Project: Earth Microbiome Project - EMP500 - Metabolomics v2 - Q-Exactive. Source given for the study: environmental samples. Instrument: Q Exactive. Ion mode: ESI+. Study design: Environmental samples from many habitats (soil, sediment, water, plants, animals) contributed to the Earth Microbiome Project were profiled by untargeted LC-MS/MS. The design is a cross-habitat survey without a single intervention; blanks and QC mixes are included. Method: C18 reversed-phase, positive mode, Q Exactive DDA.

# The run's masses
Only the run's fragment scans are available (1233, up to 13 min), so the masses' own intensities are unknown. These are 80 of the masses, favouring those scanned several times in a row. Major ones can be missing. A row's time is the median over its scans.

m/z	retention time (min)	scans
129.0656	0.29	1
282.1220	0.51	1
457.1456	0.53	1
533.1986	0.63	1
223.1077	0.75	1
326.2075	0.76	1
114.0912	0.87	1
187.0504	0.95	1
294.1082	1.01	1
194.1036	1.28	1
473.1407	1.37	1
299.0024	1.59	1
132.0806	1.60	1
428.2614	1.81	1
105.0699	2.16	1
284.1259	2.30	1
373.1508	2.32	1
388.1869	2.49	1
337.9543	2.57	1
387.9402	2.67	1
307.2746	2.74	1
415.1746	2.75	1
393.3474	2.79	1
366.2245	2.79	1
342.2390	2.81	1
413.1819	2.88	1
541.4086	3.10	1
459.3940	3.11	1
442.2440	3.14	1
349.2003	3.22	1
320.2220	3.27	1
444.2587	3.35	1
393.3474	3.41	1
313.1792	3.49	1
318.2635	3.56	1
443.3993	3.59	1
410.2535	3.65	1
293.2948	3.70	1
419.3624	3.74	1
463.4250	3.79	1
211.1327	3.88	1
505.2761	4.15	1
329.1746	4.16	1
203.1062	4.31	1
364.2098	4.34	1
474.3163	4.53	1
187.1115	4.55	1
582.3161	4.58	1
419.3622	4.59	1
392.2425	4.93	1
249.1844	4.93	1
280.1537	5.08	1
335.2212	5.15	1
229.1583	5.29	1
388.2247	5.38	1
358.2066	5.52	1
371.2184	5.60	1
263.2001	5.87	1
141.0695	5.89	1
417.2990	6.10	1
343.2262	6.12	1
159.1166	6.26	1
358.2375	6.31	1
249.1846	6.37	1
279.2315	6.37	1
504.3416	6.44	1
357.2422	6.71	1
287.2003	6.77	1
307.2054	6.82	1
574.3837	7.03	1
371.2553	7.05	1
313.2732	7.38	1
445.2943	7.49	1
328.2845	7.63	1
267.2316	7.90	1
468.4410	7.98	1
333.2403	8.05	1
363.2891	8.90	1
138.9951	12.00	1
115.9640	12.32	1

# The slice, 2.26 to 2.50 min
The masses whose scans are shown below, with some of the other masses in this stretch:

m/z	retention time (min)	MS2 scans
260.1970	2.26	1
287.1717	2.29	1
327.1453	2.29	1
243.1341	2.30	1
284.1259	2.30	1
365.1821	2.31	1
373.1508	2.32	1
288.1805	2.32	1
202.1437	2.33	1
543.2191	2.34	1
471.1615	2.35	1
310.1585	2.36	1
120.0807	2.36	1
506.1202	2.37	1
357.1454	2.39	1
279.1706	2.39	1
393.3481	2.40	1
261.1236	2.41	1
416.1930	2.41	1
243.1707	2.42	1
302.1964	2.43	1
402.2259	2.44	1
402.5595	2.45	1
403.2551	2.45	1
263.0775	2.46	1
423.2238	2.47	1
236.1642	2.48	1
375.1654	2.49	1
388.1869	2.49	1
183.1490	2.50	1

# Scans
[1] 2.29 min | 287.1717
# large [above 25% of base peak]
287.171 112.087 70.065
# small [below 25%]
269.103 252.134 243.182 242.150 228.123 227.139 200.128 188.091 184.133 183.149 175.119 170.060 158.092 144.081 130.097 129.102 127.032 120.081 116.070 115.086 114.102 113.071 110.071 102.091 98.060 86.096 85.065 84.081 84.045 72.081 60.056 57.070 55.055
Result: Level 3: related to the [M+H]+ ion of Arg-C5:0, CCCCC(=O)NC(CCCNC(=N)N)C(=O)O, with +CO (+27.9949 Da). That gives C12H22N4O4 ([M+H]+). The link is tentative.
Peak assignments: 57.070 C4H9+; 70.065 C4H8N+; 72.081 C4H10N+; 84.081 C5H10N+; 85.065 C5H9O+; 98.060 C5H8NO+; 102.091 C5H12NO+; 112.087 C5H10N3+; 113.071 C5H9N2O+; 114.102 C5H12N3+; 115.086 C5H11N2O+; 116.070 C5H10NO2+; 130.097 C5H12N3O+; 158.092 C6H12N3O2+; 175.119 C6H15N4O2+; 183.149 C10H19N2O+; 184.133 C10H18NO2+; 200.128 C10H18NO3+ (loss of C2H5N3O); 227.139 C11H19N2O3+ (loss of CH4N2O); 228.123 C11H18NO4+ (loss of CH5N3); 242.150 C11H20N3O3+ (loss of CH3NO); 287.171 precursor

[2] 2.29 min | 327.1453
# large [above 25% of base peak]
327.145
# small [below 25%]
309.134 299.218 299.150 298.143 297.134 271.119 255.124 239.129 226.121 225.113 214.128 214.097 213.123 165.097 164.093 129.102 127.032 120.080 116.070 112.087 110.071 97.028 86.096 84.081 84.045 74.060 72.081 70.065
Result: Precursor loses H2O to 309.134, CO to 299.150, CH2O to 297.134. Fragments with one fitting formula: 164.093 C7H10N5+, 129.102 C6H13N2O+, 116.070 C5H10NO2+, 86.096 C5H12N+, 84.081 C5H10N+, 74.060 C3H8NO+, 72.081 C4H10N+, 70.065 C4H8N+. No confident formula. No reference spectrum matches.

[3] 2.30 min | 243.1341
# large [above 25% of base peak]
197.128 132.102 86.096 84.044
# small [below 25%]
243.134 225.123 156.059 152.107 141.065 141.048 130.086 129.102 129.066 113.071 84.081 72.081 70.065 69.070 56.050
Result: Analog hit: Pyroglutamylvaline | CC(C)C(NC(=O)C1CCC(=O)N1)C(=O)O | [M+H]+ | delta +14.0157 | +CH2. Likely C11H18N2O4, observed as [M+H]+. Likely change: one more CH2 (methylated form or homolog). The scaffold is a hypothesis.
Peak assignments: 56.050 C3H6N+; 69.070 C5H9+; 70.065 C4H8N+; 72.081 C4H10N+; 84.044 C4H6NO+; 84.081 C5H10N+; 86.096 C5H12N+; 129.066 C5H9N2O2+; 130.086 C6H12NO2+; 132.102 C6H14NO2+; 152.107 C9H14NO+ (loss of C2H5NO3); 197.128 C10H17N2O2+ (loss of CH2O2); 225.123 C11H17N2O3+ (loss of H2O); 243.134 precursor

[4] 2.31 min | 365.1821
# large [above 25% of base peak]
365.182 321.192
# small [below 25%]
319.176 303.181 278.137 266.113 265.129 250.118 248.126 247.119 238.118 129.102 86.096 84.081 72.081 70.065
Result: Precursor loses CO2 to 321.192. Formula candidates: C17H25N4O5+, score 0.30. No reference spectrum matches.

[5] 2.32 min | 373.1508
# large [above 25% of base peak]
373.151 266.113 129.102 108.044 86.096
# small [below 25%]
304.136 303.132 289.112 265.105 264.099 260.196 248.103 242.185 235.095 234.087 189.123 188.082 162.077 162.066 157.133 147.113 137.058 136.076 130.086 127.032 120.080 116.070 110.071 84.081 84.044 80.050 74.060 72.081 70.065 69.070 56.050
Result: Fragments with one fitting formula: 129.102 C6H13N2O+, 108.044 C6H6NO+, 86.096 C5H12N+, 84.081 C5H10N+, 72.081 C4H10N+, 70.065 C4H8N+. Formula candidates: C18H21N4O5+, score 0.14. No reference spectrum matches.

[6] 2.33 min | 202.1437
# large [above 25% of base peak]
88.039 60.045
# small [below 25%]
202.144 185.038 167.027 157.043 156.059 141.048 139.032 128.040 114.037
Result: Ion formula C10H20NO3+; adduct and structure open. Class: Carboxylic acids and derivatives.
Peak assignments: 60.045 C2H6NO+; 88.039 C3H6NO2+; 202.144 precursor

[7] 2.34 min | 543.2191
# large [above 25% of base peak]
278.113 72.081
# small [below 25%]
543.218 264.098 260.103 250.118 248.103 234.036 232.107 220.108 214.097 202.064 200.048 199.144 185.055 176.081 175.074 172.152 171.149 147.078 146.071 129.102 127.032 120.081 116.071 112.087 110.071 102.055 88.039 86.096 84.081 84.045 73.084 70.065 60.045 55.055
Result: Fragments with one fitting formula: 171.149 C9H19N2O+, 146.071 C8H8N3+, 129.102 C6H13N2O+, 86.096 C5H12N+, 84.081 C5H10N+, 72.081 C4H10N+, 70.065 C4H8N+. Formula candidates: C25H31N6O8+, score 0.14. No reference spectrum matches.

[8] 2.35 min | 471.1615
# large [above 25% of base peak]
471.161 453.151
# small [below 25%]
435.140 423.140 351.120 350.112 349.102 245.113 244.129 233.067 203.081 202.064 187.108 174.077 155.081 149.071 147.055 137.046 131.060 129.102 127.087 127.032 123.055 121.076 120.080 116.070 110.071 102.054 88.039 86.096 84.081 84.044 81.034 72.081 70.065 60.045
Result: Precursor loses H2O to 453.151. Fragments with one fitting formula: 131.060 C8H7N2+, 129.102 C6H13N2O+, 86.096 C5H12N+, 84.081 C5H10N+, 72.081 C4H10N+, 70.065 C4H8N+. Formula candidates: C21H23N6O7+, score 0.45. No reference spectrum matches.

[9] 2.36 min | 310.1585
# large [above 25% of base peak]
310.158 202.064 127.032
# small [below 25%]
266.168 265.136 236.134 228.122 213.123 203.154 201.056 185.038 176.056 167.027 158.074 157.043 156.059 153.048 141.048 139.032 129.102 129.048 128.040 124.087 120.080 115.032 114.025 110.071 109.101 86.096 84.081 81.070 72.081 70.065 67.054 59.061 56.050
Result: Fragments with one fitting formula: 86.096 C5H12N+, 84.081 C5H10N+, 70.065 C4H8N+, 67.054 C5H7+. Formula candidates: C15H24N3O2S+, score 0.15. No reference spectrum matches.

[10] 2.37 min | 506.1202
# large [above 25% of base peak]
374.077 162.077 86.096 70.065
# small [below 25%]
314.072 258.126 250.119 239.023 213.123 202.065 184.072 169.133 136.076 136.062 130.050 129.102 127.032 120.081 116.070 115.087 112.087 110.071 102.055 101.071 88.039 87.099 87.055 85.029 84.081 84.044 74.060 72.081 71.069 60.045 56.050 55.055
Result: Precursor loses C5H8O4 to 374.077. Fragments with one fitting formula: 162.077 C7H8N5+, 136.062 C5H6N5+, 129.102 C6H13N2O+, 120.081 C8H10N+, 110.071 C5H8N3+, 86.096 C5H12N+, 84.081 C5H10N+, 84.044 C4H6NO+, 72.081 C4H10N+, 70.065 C4H8N+. No confident formula. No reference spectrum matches.

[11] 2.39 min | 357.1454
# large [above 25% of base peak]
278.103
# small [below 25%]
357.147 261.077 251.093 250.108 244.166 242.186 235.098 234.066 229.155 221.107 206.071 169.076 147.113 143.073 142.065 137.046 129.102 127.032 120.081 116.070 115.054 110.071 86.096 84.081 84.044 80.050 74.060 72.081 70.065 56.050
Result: C20H17N6O+; most likely C20H16N6O as [M+H]+. No structure assigned.
Peak assignments: 70.065 C4H8N+; 142.065 C10H8N+; 278.103 C15H12N5O+ (loss of C5H5N); 357.147 precursor

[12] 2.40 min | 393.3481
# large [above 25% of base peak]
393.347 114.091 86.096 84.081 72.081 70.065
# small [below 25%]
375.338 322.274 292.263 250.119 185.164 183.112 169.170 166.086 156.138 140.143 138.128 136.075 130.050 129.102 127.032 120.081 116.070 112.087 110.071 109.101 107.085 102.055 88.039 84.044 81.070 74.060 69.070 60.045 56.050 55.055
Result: Formula candidates: C24H45N2O2+, score 0.80. Assuming C24H45N2O2+: fragments: 322.274 C20H36NO2+, 169.170 C10H21N2+, 156.138 C9H18NO+, 140.143 C9H18N+, 138.128 C9H16N+, 136.075 C8H10NO+, 129.102 C6H13N2O+, 120.081 C8H10N+, 116.070 C5H10NO2+, 114.091 C6H12NO+, 88.039 C3H6NO2+, 86.096 C5H12N+, 84.081 C5H10N+, 84.044 C4H6NO+, 74.060 C3H8NO+, 72.081 C4H10N+, 70.065 C4H8N+, 69.070 C5H9+, 60.045 C2H6NO+, 56.050 C3H6N+. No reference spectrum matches.

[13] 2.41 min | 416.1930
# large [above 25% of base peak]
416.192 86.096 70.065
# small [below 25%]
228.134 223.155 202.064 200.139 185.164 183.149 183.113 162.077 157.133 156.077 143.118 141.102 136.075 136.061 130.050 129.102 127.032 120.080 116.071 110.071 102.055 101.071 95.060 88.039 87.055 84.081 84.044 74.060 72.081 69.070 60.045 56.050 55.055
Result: Fragments with one fitting formula: 162.077 C7H8N5+, 156.077 C6H10N3O2+, 136.075 C8H10NO+, 136.061 C5H6N5+, 129.102 C6H13N2O+, 120.080 C8H10N+, 116.071 C5H10NO2+, 110.071 C5H8N3+, 102.055 C4H8NO2+, 101.071 C4H9N2O+, 88.039 C3H6NO2+, 86.096 C5H12N+, 84.081 C5H10N+, 84.044 C4H6NO+, 74.060 C3H8NO+, 72.081 C4H10N+, 70.065 C4H8N+, 69.070 C5H9+, 60.045 C2H6NO+, 55.055 C4H7+. Formula candidates: C20H26N5O5+, score 0.10. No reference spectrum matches.

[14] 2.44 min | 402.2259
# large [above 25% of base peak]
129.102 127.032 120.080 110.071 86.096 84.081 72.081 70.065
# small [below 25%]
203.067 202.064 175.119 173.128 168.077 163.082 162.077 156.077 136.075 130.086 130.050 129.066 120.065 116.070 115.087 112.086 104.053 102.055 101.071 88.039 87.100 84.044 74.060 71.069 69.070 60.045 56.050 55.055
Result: Fragments with one fitting formula: 173.128 C8H17N2O2+, 162.077 C7H8N5+, 129.102 C6H13N2O+, 120.080 C8H10N+, 120.065 C4H10NO3+, 116.070 C5H10NO2+, 112.086 C5H10N3+, 110.071 C5H8N3+, 102.055 C4H8NO2+, 88.039 C3H6NO2+, 86.096 C5H12N+, 84.081 C5H10N+, 84.044 C4H6NO+, 74.060 C3H8NO+, 72.081 C4H10N+, 70.065 C4H8N+, 60.045 C2H6NO+, 56.050 C3H6N+. No confident formula. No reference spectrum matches.

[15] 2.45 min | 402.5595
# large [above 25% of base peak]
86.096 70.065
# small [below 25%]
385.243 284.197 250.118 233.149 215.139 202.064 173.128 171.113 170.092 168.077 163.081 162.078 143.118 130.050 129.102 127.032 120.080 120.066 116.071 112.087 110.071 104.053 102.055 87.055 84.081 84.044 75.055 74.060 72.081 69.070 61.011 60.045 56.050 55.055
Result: Fragments with one fitting formula: 171.113 C8H15N2O2+, 162.078 C7H8N5+, 143.118 C7H15N2O+, 129.102 C6H13N2O+, 120.080 C8H10N+, 116.071 C5H10NO2+, 110.071 C5H8N3+, 86.096 C5H12N+, 84.081 C5H10N+, 84.044 C4H6NO+, 74.060 C3H8NO+, 72.081 C4H10N+, 70.065 C4H8N+, 56.050 C3H6N+. No confident formula. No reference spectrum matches.

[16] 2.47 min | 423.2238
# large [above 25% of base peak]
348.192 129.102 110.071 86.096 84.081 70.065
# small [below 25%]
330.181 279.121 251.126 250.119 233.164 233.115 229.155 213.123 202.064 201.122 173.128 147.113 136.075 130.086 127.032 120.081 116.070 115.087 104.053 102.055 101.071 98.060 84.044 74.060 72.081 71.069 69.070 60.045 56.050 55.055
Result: C20H31N4O6+; most likely C20H30N4O6 as [M+H]+. No structure assigned. A better scan would help confirm this.
Peak assignments: 56.050 C3H6N+; 60.045 C2H6NO+; 70.065 C4H8N+; 72.081 C4H10N+; 74.060 C3H8NO+; 84.044 C4H6NO+; 84.081 C5H10N+; 86.096 C5H12N+; 102.055 C4H8NO2+; 110.071 C5H8N3+; 116.070 C5H10NO2+; 120.081 C8H10N+; 129.102 C6H13N2O+; 213.123 C10H17N2O3+; 250.119 C12H16N3O3+; 279.121 C13H17N3O4+•; 330.181 C18H24N3O3+ (loss of C2H7NO3); 348.192 C18H26N3O4+ (loss of C2H5NO2)

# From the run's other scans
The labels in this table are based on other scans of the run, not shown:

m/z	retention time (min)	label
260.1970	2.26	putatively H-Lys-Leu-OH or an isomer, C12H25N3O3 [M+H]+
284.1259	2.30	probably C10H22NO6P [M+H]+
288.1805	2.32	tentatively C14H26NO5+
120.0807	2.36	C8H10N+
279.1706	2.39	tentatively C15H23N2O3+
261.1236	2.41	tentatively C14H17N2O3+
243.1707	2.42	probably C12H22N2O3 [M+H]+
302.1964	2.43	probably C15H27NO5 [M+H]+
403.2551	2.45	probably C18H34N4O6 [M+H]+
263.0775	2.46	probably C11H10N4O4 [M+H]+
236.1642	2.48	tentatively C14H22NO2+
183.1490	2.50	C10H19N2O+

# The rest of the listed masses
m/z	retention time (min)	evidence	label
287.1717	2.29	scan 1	probably C12H22N4O4 [M+H]+
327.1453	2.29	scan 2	unknown
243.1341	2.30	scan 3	probably C11H18N2O4 [M+H]+
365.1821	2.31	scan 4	unknown
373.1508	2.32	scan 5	unknown
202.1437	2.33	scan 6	C10H20NO3+
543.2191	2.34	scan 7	unknown
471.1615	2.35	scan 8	unknown
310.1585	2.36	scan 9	unknown
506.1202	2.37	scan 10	unknown
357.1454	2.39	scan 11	probably C20H16N6O [M+H]+
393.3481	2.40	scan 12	unknown
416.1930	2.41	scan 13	unknown
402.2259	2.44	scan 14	unknown
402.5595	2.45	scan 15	unknown
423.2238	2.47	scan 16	probably C20H30N4O6 [M+H]+
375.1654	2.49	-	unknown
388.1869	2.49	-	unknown